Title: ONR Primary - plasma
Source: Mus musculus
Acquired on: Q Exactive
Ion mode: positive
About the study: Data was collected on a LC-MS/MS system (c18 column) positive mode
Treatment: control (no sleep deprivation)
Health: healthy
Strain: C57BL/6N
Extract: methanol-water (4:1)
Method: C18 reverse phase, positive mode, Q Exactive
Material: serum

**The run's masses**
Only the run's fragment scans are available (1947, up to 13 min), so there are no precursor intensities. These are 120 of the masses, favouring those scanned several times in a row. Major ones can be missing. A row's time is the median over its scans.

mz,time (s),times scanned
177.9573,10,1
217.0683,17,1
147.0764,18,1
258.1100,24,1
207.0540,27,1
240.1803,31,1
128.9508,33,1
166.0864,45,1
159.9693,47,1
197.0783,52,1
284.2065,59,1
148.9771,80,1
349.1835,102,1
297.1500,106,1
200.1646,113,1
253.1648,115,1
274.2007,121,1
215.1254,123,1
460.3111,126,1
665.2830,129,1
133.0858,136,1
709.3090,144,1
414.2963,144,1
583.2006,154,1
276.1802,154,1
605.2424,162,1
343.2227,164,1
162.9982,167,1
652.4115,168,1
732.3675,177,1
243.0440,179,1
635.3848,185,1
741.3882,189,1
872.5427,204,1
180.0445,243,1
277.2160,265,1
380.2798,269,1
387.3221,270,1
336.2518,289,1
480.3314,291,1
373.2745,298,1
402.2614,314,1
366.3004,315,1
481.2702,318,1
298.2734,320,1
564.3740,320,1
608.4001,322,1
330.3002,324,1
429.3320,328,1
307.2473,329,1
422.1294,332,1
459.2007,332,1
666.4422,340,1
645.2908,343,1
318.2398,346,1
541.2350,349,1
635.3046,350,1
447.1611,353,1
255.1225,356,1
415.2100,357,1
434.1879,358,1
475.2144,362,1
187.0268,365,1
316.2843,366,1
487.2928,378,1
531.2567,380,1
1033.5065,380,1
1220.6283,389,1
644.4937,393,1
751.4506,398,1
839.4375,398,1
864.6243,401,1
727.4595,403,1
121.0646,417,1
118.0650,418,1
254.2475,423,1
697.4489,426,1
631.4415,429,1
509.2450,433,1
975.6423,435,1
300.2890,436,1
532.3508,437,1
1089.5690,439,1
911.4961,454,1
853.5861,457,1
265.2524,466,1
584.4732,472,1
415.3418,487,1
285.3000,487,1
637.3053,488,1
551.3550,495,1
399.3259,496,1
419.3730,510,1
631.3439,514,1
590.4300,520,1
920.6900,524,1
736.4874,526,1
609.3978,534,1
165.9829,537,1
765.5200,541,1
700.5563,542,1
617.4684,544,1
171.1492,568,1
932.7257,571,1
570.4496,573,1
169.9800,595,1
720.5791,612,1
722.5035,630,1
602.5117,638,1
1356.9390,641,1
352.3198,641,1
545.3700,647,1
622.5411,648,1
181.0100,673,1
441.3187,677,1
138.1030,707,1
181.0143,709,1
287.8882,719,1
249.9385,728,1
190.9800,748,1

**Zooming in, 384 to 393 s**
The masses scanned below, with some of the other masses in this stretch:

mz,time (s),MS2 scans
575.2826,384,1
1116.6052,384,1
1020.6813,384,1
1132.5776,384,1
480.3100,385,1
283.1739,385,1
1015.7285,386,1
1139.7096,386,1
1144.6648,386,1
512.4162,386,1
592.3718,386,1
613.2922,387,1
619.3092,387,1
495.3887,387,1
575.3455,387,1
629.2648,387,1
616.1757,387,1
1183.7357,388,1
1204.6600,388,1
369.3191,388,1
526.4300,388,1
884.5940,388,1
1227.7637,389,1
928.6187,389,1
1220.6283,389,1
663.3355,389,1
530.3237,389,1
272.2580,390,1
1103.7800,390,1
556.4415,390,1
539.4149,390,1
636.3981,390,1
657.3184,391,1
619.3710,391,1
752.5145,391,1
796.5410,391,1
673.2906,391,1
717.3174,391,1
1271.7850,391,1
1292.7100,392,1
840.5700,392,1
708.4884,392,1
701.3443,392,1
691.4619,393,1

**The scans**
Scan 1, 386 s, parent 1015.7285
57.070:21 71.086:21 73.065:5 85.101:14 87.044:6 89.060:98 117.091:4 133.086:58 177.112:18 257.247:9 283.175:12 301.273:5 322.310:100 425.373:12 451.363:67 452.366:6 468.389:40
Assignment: Small ions: 89.060 C4H9O2+, 87.044 C4H7O2+, 85.101 C6H13+, 73.065 C4H9O+, 71.086 C5H11+, 57.070 C4H9+.

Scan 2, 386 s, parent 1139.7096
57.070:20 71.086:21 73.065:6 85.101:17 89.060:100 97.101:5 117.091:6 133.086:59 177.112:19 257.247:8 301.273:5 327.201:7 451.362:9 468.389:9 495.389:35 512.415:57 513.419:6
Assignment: Small ions: 117.091 C6H13O2+, 89.060 C4H9O2+, 85.101 C6H13+, 73.065 C4H9O+, 71.086 C5H11+, 57.070 C4H9+.

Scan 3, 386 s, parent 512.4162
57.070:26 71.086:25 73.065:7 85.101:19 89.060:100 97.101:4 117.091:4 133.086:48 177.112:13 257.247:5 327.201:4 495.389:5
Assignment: Ion formula C26H58NO8+; adduct and structure open. Likely class: Organooxygen compounds.
Peak assignments:
- 57.070 C4H9+
- 71.086 C5H11+
- 73.065 C4H9O+
- 85.101 C6H13+
- 89.060 C4H9O2+
- 97.101 C7H13+
- 117.091 C6H13O2+
- 177.112 C8H17O4+
- 257.247 C16H33O2+
- 327.201 C14H31O8+
- 495.389 C26H55O8+

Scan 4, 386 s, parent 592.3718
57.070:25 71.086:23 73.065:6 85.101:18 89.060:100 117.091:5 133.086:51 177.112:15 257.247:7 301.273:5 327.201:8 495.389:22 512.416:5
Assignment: [M+NH4]+ of C26H54O11S; a weak lead is CCCCCCCCCCCCOCCOCCOCCOCCOCCOCCOCCOS(=O)(=O)O or something close to it. Likely class: Organic sulfuric acids and derivatives.
Peak assignments:
- 57.070 C4H9+
- 71.086 C5H11+
- 73.065 C4H9O+
- 85.101 C6H13+
- 89.060 C4H9O2+
- 117.091 C6H13O2+
- 177.112 C8H17O4+
- 257.247 C16H33O2+
- 301.273 C18H37O3+
- 327.201 C14H31O8+
- 495.389 C26H55O8+

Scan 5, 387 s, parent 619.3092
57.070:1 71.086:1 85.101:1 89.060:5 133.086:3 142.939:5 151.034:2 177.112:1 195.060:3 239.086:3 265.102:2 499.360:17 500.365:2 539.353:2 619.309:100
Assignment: Appears at about the same time as scan 4, and the two masses fit one molecule, C26H54O11S, as [M+NH4]+ there and [M+2Na-H]+ here. From this scan alone: Precursor loses SO3 to 539.353. Small ions: 89.060 C4H9O2+, 85.101 C6H13+, 71.086 C5H11+, 57.070 C4H9+. Formula candidates: C27H56O9PS2+, score 0.09.

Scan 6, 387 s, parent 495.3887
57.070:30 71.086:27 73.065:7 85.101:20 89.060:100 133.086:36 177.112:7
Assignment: Ion formula C26H55O8+; adduct and structure open. Likely class: Organooxygen compounds.
Peak assignments:
- 57.070 C4H9+
- 71.086 C5H11+
- 73.065 C4H9O+
- 85.101 C6H13+
- 89.060 C4H9O2+
- 177.112 C8H17O4+

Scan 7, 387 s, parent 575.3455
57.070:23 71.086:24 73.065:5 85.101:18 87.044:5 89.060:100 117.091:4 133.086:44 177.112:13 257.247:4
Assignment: Comes out with scan 4, and the two masses fit one molecule, C26H54O11S, as [M+NH4]+ there and [M+H]+ here. [M+H]+ of C26H54O11S; probably CCCCCCCCCCCCOCCOCCOCCOCCOCCOCCOCCOS(=O)(=O)O or a near isomer.
Peak assignments:
- 57.070 C4H9+
- 71.086 C5H11+
- 73.065 C4H9O+
- 85.101 C6H13+
- 87.044 C4H7O2+
- 89.060 C4H9O2+
- 117.091 C6H13O2+
- 177.112 C8H17O4+
- 257.247 C16H33O2+

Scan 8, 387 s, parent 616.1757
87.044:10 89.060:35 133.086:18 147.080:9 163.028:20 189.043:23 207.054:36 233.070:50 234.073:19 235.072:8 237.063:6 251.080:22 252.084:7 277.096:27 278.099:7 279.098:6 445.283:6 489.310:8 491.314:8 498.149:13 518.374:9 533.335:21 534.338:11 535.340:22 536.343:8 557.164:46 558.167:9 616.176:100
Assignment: Small ions: 89.060 C4H9O2+, 87.044 C4H7O2+.

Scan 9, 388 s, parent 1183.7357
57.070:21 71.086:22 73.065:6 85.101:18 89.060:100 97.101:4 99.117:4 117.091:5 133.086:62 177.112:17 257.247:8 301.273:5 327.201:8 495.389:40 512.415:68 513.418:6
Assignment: Small ions: 117.091 C6H13O2+, 89.060 C4H9O2+, 85.101 C6H13+, 73.065 C4H9O+, 71.086 C5H11+, 57.070 C4H9+.

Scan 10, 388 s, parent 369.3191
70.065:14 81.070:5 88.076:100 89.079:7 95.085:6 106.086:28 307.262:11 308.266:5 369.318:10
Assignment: Small ions: 106.086 C4H12NO2+, 95.085 C7H11+, 88.076 C4H10NO+, 81.070 C6H9+, 70.065 C4H8N+.

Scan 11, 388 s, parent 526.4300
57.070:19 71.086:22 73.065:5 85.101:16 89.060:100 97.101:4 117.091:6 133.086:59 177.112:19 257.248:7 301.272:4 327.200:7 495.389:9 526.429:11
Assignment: [M+NH4]+ of C27H56O8; a weak lead is CCCCCCCCCCCCCOCCOCCOCCOCCOCCOCCOCCO or something close to it. Likely class: Organooxygen compounds.
Peak assignments:
- 57.070 C4H9+
- 71.086 C5H11+
- 73.065 C4H9O+
- 85.101 C6H13+
- 97.101 C7H13+
- 117.091 C6H13O2+
- 257.248 C16H33O2+
- 327.200 C14H31O8+
- 495.389 C26H55O8+
- 526.429 precursor

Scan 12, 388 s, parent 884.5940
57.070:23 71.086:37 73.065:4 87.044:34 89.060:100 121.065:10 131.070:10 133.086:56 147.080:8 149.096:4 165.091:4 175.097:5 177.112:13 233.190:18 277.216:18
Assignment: [M+NH4]+ of C44H82O16; best candidate, uncertain: CC(C)(C)CC(C)(C)c1ccc(OCCOCCOCCOCCOCCOCCOCCOCCOCCOCCOCCOCCOCCOCCOCCO)cc1.
Peak assignments:
- 57.070 C4H9+
- 71.086 C5H11+
- 73.065 C4H9O+
- 87.044 C4H7O2+
- 89.060 C4H9O2+
- 121.065 C8H9O+
- 131.070 C6H11O3+
- 147.080 C10H11O+
- 149.096 C10H13O+
- 165.091 C10H13O2+
- 175.097 C8H15O4+
- 177.112 C8H17O4+
- 233.190 C16H25O+
- 277.216 C18H29O2+
Ranked candidates for C44H82O16 [M+NH4]+:
- CC(C)(C)CC(C)(C)c1ccc(OCCOCCOCCOCCOCCOCCOCCOCCOCCOCCOCCOCCOCCOCCOCCO)cc1: 0.55
- none of these: 0.45

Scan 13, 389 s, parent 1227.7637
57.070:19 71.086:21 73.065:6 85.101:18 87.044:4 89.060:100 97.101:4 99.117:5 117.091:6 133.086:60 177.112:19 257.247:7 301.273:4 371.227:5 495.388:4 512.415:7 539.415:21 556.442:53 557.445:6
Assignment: Small ions: 117.091 C6H13O2+, 89.060 C4H9O2+, 85.101 C6H13+, 73.065 C4H9O+, 71.086 C5H11+, 57.070 C4H9+.

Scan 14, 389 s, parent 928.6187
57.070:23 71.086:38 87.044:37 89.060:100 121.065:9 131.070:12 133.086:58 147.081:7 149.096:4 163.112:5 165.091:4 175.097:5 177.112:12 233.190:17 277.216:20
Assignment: [M+NH4]+ of C46H86O17; a weak lead is CC(C)(C)CC(C)(C)c1ccc(OCCOCCOCCOCCOCCOCCOCCOCCOCCOCCOCCOCCOCCOCCOCCOCCO)cc1 or something close to it.
Peak assignments:
- 57.070 C4H9+
- 71.086 C5H11+
- 87.044 C4H7O2+
- 89.060 C4H9O2+
- 121.065 C8H9O+
- 131.070 C6H11O3+
- 147.081 C10H11O+
- 149.096 C10H13O+
- 163.112 C11H15O+
- 165.091 C10H13O2+
- 175.097 C8H15O4+
- 177.112 C8H17O4+
- 233.190 C16H25O+
- 277.216 C18H29O2+
Ranked candidates for C46H86O17 [M+NH4]+:
- CC(C)(C)CC(C)(C)c1ccc(OCCOCCOCCOCCOCCOCCOCCOCCOCCOCCOCCOCCOCCOCCOCCOCCO)cc1: 0.32
- CCCCCCCCc1ccc(OCCOCCOCCOCCOCCOCCOCCOCCOCCOCCOCCOCCOCCOCCOCCOCCO)cc1: 0.14
- none of these: 0.54

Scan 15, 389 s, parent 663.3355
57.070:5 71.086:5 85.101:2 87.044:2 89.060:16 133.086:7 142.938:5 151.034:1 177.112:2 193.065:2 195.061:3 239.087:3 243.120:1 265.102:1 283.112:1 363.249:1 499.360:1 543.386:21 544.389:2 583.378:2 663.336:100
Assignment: Small ions: 89.060 C4H9O2+, 87.044 C4H7O2+, 85.101 C6H13+, 71.086 C5H11+, 57.070 C4H9+.

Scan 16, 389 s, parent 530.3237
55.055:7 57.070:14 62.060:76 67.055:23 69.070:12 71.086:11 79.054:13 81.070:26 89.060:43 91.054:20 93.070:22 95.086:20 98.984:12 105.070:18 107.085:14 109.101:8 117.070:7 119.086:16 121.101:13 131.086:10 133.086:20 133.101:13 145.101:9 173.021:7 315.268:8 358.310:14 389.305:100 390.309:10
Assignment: lysophosphatidylethanolamine; LPE 22:4; C27H48NO7P; [M+H]+.
Peak assignments:
- 55.055 C4H7+
- 57.070 C4H9+
- 62.060 C2H8NO+
- 67.055 C5H7+
- 69.070 C5H9+
- 71.086 C5H11+
- 79.054 C6H7+
- 81.070 C6H9+
- 91.054 C7H7+
- 93.070 C7H9+
- 95.086 C7H11+
- 98.984 H4O4P+
- 105.070 C8H9+
- 107.085 C8H11+
- 109.101 C8H13+
- 117.070 C9H9+
- 119.086 C9H11+
- 121.101 C9H13+
- 131.086 C10H11+
- 145.101 C11H13+
- 173.021 C3H10O6P+
- 315.268 C22H35O+
- 358.310 C24H40NO+
- 389.305 C25H41O3+

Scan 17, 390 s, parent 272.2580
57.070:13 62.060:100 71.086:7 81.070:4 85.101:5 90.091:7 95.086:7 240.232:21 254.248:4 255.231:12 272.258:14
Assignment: Level 3: NAE 14:0 | C16H33NO2 | [M+H]+.
Peak assignments:
- 57.070 C4H9+
- 62.060 C2H8NO+
- 71.086 C5H11+
- 81.070 C6H9+
- 85.101 C6H13+
- 90.091 C4H12NO+
- 95.086 C7H11+
- 240.232 C15H30NO+
- 254.248 C16H32NO+
- 255.231 C16H31O2+
- 272.258 precursor

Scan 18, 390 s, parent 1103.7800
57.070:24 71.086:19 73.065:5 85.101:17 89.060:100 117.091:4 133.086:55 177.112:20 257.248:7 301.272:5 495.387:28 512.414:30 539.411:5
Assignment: Small ions: 89.060 C4H9O2+, 85.101 C6H13+, 71.086 C5H11+, 57.070 C4H9+.

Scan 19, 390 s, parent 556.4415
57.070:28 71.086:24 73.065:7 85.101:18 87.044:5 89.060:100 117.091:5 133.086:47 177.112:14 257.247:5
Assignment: Ion formula C28H62NO9+; adduct and structure open. Likely class: Organooxygen compounds.
Peak assignments:
- 57.070 C4H9+
- 71.086 C5H11+
- 73.065 C4H9O+
- 85.101 C6H13+
- 87.044 C4H7O2+
- 89.060 C4H9O2+
- 117.091 C6H13O2+
- 177.112 C8H17O4+
- 257.247 C16H33O2+

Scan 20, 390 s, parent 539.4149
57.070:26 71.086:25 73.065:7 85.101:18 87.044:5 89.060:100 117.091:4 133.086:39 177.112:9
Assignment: [M+H]+ of C28H58O9; probably Octaethylene glycol monododecyl ether, CCCCCCCCCCCCOCCOCCOCCOCCOCCOCCOCCOCCO or a near isomer. Likely class: Organooxygen compounds.
Peak assignments:
- 57.070 C4H9+
- 71.086 C5H11+
- 73.065 C4H9O+
- 85.101 C6H13+
- 87.044 C4H7O2+
- 89.060 C4H9O2+
- 117.091 C6H13O2+
- 177.112 C8H17O4+

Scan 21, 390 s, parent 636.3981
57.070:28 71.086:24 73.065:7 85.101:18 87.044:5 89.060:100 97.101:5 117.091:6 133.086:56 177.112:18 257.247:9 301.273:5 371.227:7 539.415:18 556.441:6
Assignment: Ion C28H62NO12S+, likely [M+NH4]+ of C28H58O12S; structure open. Likely class: Organic sulfuric acids and derivatives.
Peak assignments:
- 57.070 C4H9+
- 71.086 C5H11+
- 73.065 C4H9O+
- 85.101 C6H13+
- 87.044 C4H7O2+
- 89.060 C4H9O2+
- 97.101 C7H13+
- 117.091 C6H13O2+
- 177.112 C8H17O4+
- 257.247 C16H33O2+
- 301.273 C18H37O3+
- 371.227 C16H35O9+
- 539.415 C28H59O9+
Ranked candidates for C28H58O12S [M+NH4]+:
- CCCCCCCCCCCCOCCOCCOCCOCCOCCOCCOCCOCCOS(=O)(=O)O: 0.50
- none of these: 0.50

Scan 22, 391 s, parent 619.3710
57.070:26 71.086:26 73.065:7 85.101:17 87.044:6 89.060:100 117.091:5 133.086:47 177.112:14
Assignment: Appears at about the same time as scan 21, and the two masses fit one molecule, C28H58O12S, as [M+NH4]+ there and [M+H]+ here. [M+H]+ of C28H58O12S; a weak lead is CCCCCCCCCCCCOCCOCCOCCOCCOCCOCCOCCOCCOS(=O)(=O)O or something close to it.
Peak assignments:
- 57.070 C4H9+
- 71.086 C5H11+
- 73.065 C4H9O+
- 85.101 C6H13+
- 87.044 C4H7O2+
- 89.060 C4H9O2+
- 117.091 C6H13O2+
- 177.112 C8H17O4+

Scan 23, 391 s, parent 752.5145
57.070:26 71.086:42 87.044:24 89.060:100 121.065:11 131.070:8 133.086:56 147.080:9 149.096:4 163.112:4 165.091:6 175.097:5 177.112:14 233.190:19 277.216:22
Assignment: [M+NH4]+ of C38H70O13, probably CC(C)(C)CC(C)(C)c1ccc(OCCOCCOCCOCCOCCOCCOCCOCCOCCOCCOCCOCCO)cc1. Likely class: Benzene and substituted derivatives.
Peak assignments:
- 57.070 C4H9+ (piece *C(C)(C)C)
- 71.086 C5H11+ (piece *CC(C)(C)C)
- 87.044 C4H7O2+
- 89.060 C4H9O2+ (piece *CCOCCO)
- 121.065 C8H9O+
- 131.070 C6H11O3+
- 147.080 C10H11O+
- 149.096 C10H13O+
- 163.112 C11H15O+
- 165.091 C10H13O2+
- 175.097 C8H15O4+
- 177.112 C8H17O4+ (piece *CCOCCOCCOCCO)
- 233.190 C16H25O+ (piece *CCOc1ccc(C(C)(C)CC(C)(C)C)cc1)
- 277.216 C18H29O2+ (piece *CCOCCOc1ccc(C(C)(C)CC(C)(C)C)cc1)
Ranked candidates for C38H70O13 [M+NH4]+:
- CC(C)(C)CC(C)(C)c1ccc(OCCOCCOCCOCCOCCOCCOCCOCCOCCOCCOCCOCCO)cc1: 0.74
- CCCCCCCCc1ccc(OCCOCCOCCOCCOCCOCCOCCOCCOCCOCCOCCOCCO)cc1: 0.04
- none of these: 0.22

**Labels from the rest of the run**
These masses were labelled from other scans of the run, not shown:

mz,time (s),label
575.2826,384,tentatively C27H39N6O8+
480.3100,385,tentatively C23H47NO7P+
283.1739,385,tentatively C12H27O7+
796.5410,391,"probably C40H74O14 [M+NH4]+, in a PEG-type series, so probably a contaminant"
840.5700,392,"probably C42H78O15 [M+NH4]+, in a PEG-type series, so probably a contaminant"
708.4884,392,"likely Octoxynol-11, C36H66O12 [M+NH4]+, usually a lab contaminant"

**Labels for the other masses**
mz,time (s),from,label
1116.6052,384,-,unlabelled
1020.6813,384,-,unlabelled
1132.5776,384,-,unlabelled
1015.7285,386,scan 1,unlabelled
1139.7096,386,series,"likely a PEG-type polymer or detergent, one of a series 44.026 Da apart in neutral mass"
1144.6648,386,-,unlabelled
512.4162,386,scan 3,C26H58NO8+
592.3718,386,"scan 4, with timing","probably [M+NH4]+ of the molecule that gives 575.3455 (likely CCCCCCCCCCCCOCCOCCOCCOCCOCCOCCOCCOS(=O)(=O)O or an isomer), usually a lab contaminant"
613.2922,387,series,"likely a PEG-type polymer or detergent, one of a series 44.026 Da apart in neutral mass"
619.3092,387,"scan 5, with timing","probably [M+2Na-H]+ of the molecule that gives 575.3455 (likely CCCCCCCCCCCCOCCOCCOCCOCCOCCOCCOCCOS(=O)(=O)O or an isomer), usually a lab contaminant"
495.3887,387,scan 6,C26H55O8+
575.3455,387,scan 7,"likely CCCCCCCCCCCCOCCOCCOCCOCCOCCOCCOCCOS(=O)(=O)O or an isomer, C26H54O11S [M+H]+, usually a lab contaminant"
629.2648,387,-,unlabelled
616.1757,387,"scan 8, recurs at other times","unlabelled (perhaps background, or a peak's tail)"
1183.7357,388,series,"likely a PEG-type polymer or detergent, one of a series 44.026 Da apart in neutral mass"
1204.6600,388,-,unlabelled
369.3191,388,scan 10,unlabelled
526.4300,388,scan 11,"tentatively CCCCCCCCCCCCCOCCOCCOCCOCCOCCOCCOCCO or an isomer, C27H56O8 [M+NH4]+, usually a lab contaminant"
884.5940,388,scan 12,"tentatively CC(C)(C)CC(C)(C)c1ccc(OCCOCCOCCOCCOCCOCCOCCOCCOCCOCCOCCOCCOCCOCCOCCO)cc1, C44H82O16 [M+NH4]+, usually a lab contaminant"
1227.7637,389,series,"likely a PEG-type polymer or detergent, one of a series 44.026 Da apart in neutral mass"
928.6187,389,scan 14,"tentatively CC(C)(C)CC(C)(C)c1ccc(OCCOCCOCCOCCOCCOCCOCCOCCOCCOCCOCCOCCOCCOCCOCCOCCO)cc1 or an isomer, C46H86O17 [M+NH4]+, usually a lab contaminant"
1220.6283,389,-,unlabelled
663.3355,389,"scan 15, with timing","probably [M+2Na-H]+ of the molecule that gives 619.3710 (C28H58O12S), usually a lab contaminant"
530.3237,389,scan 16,"LPE 22:4, C27H48NO7P [M+H]+"
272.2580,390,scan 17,"NAE 14:0, C16H33NO2 [M+H]+"
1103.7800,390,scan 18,unlabelled
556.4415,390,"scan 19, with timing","probably [M+NH4]+ of the molecule that gives 539.4149 (likely Octaethylene glycol monododecyl ether or an isomer), usually a lab contaminant"
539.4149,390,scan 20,"likely Octaethylene glycol monododecyl ether or an isomer, C28H58O9 [M+H]+, usually a lab contaminant"
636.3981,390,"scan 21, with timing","probably [M+NH4]+ of the molecule that gives 619.3710 (C28H58O12S), usually a lab contaminant"
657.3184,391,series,"likely a PEG-type polymer or detergent, one of a series 44.026 Da apart in neutral mass"
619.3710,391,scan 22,"tentatively CCCCCCCCCCCCOCCOCCOCCOCCOCCOCCOCCOCCOS(=O)(=O)O or an isomer, C28H58O12S [M+H]+, usually a lab contaminant"
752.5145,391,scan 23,"likely CC(C)(C)CC(C)(C)c1ccc(OCCOCCOCCOCCOCCOCCOCCOCCOCCOCCOCCOCCO)cc1, C38H70O13 [M+NH4]+, usually a lab contaminant"
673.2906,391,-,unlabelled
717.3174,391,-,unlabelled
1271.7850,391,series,"likely a PEG-type polymer or detergent, one of a series 44.026 Da apart in neutral mass"
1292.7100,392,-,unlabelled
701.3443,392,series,"likely a PEG-type polymer or detergent, one of a series 44.026 Da apart in neutral mass"
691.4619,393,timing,"probably [M+H]+ of the molecule that gives 708.4884 (likely Octoxynol-11), usually a lab contaminant"

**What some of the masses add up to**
- At 387 s, 3 masses probably come from one molecule, likely CCCCCCCCCCCCOCCOCCOCCOCCOCCOCCOCCOS(=O)(=O)O or an isomer (C26H54O11S), usually a lab contaminant: 575.3455 [M+H]+, 592.3718 [M+NH4]+ and 619.3092 [M+2Na-H]+.
- At 390 s, 2 masses probably come from one molecule, likely Octaethylene glycol monododecyl ether or an isomer (C28H58O9), usually a lab contaminant: 539.4149 [M+H]+ and 556.4415 [M+NH4]+.
- At 391 s, 3 masses probably come from one molecule, tentatively CCCCCCCCCCCCOCCOCCOCCOCCOCCOCCOCCOCCOS(=O)(=O)O or an isomer (C28H58O12S), usually a lab contaminant: 619.3710 [M+H]+, 636.3981 [M+NH4]+ and 663.3355 [M+2Na-H]+.
- At 392 s, 2 masses probably come from one molecule, likely Octoxynol-11 (C36H66O12), usually a lab contaminant: 708.4884 [M+NH4]+ and 691.4619 [M+H]+.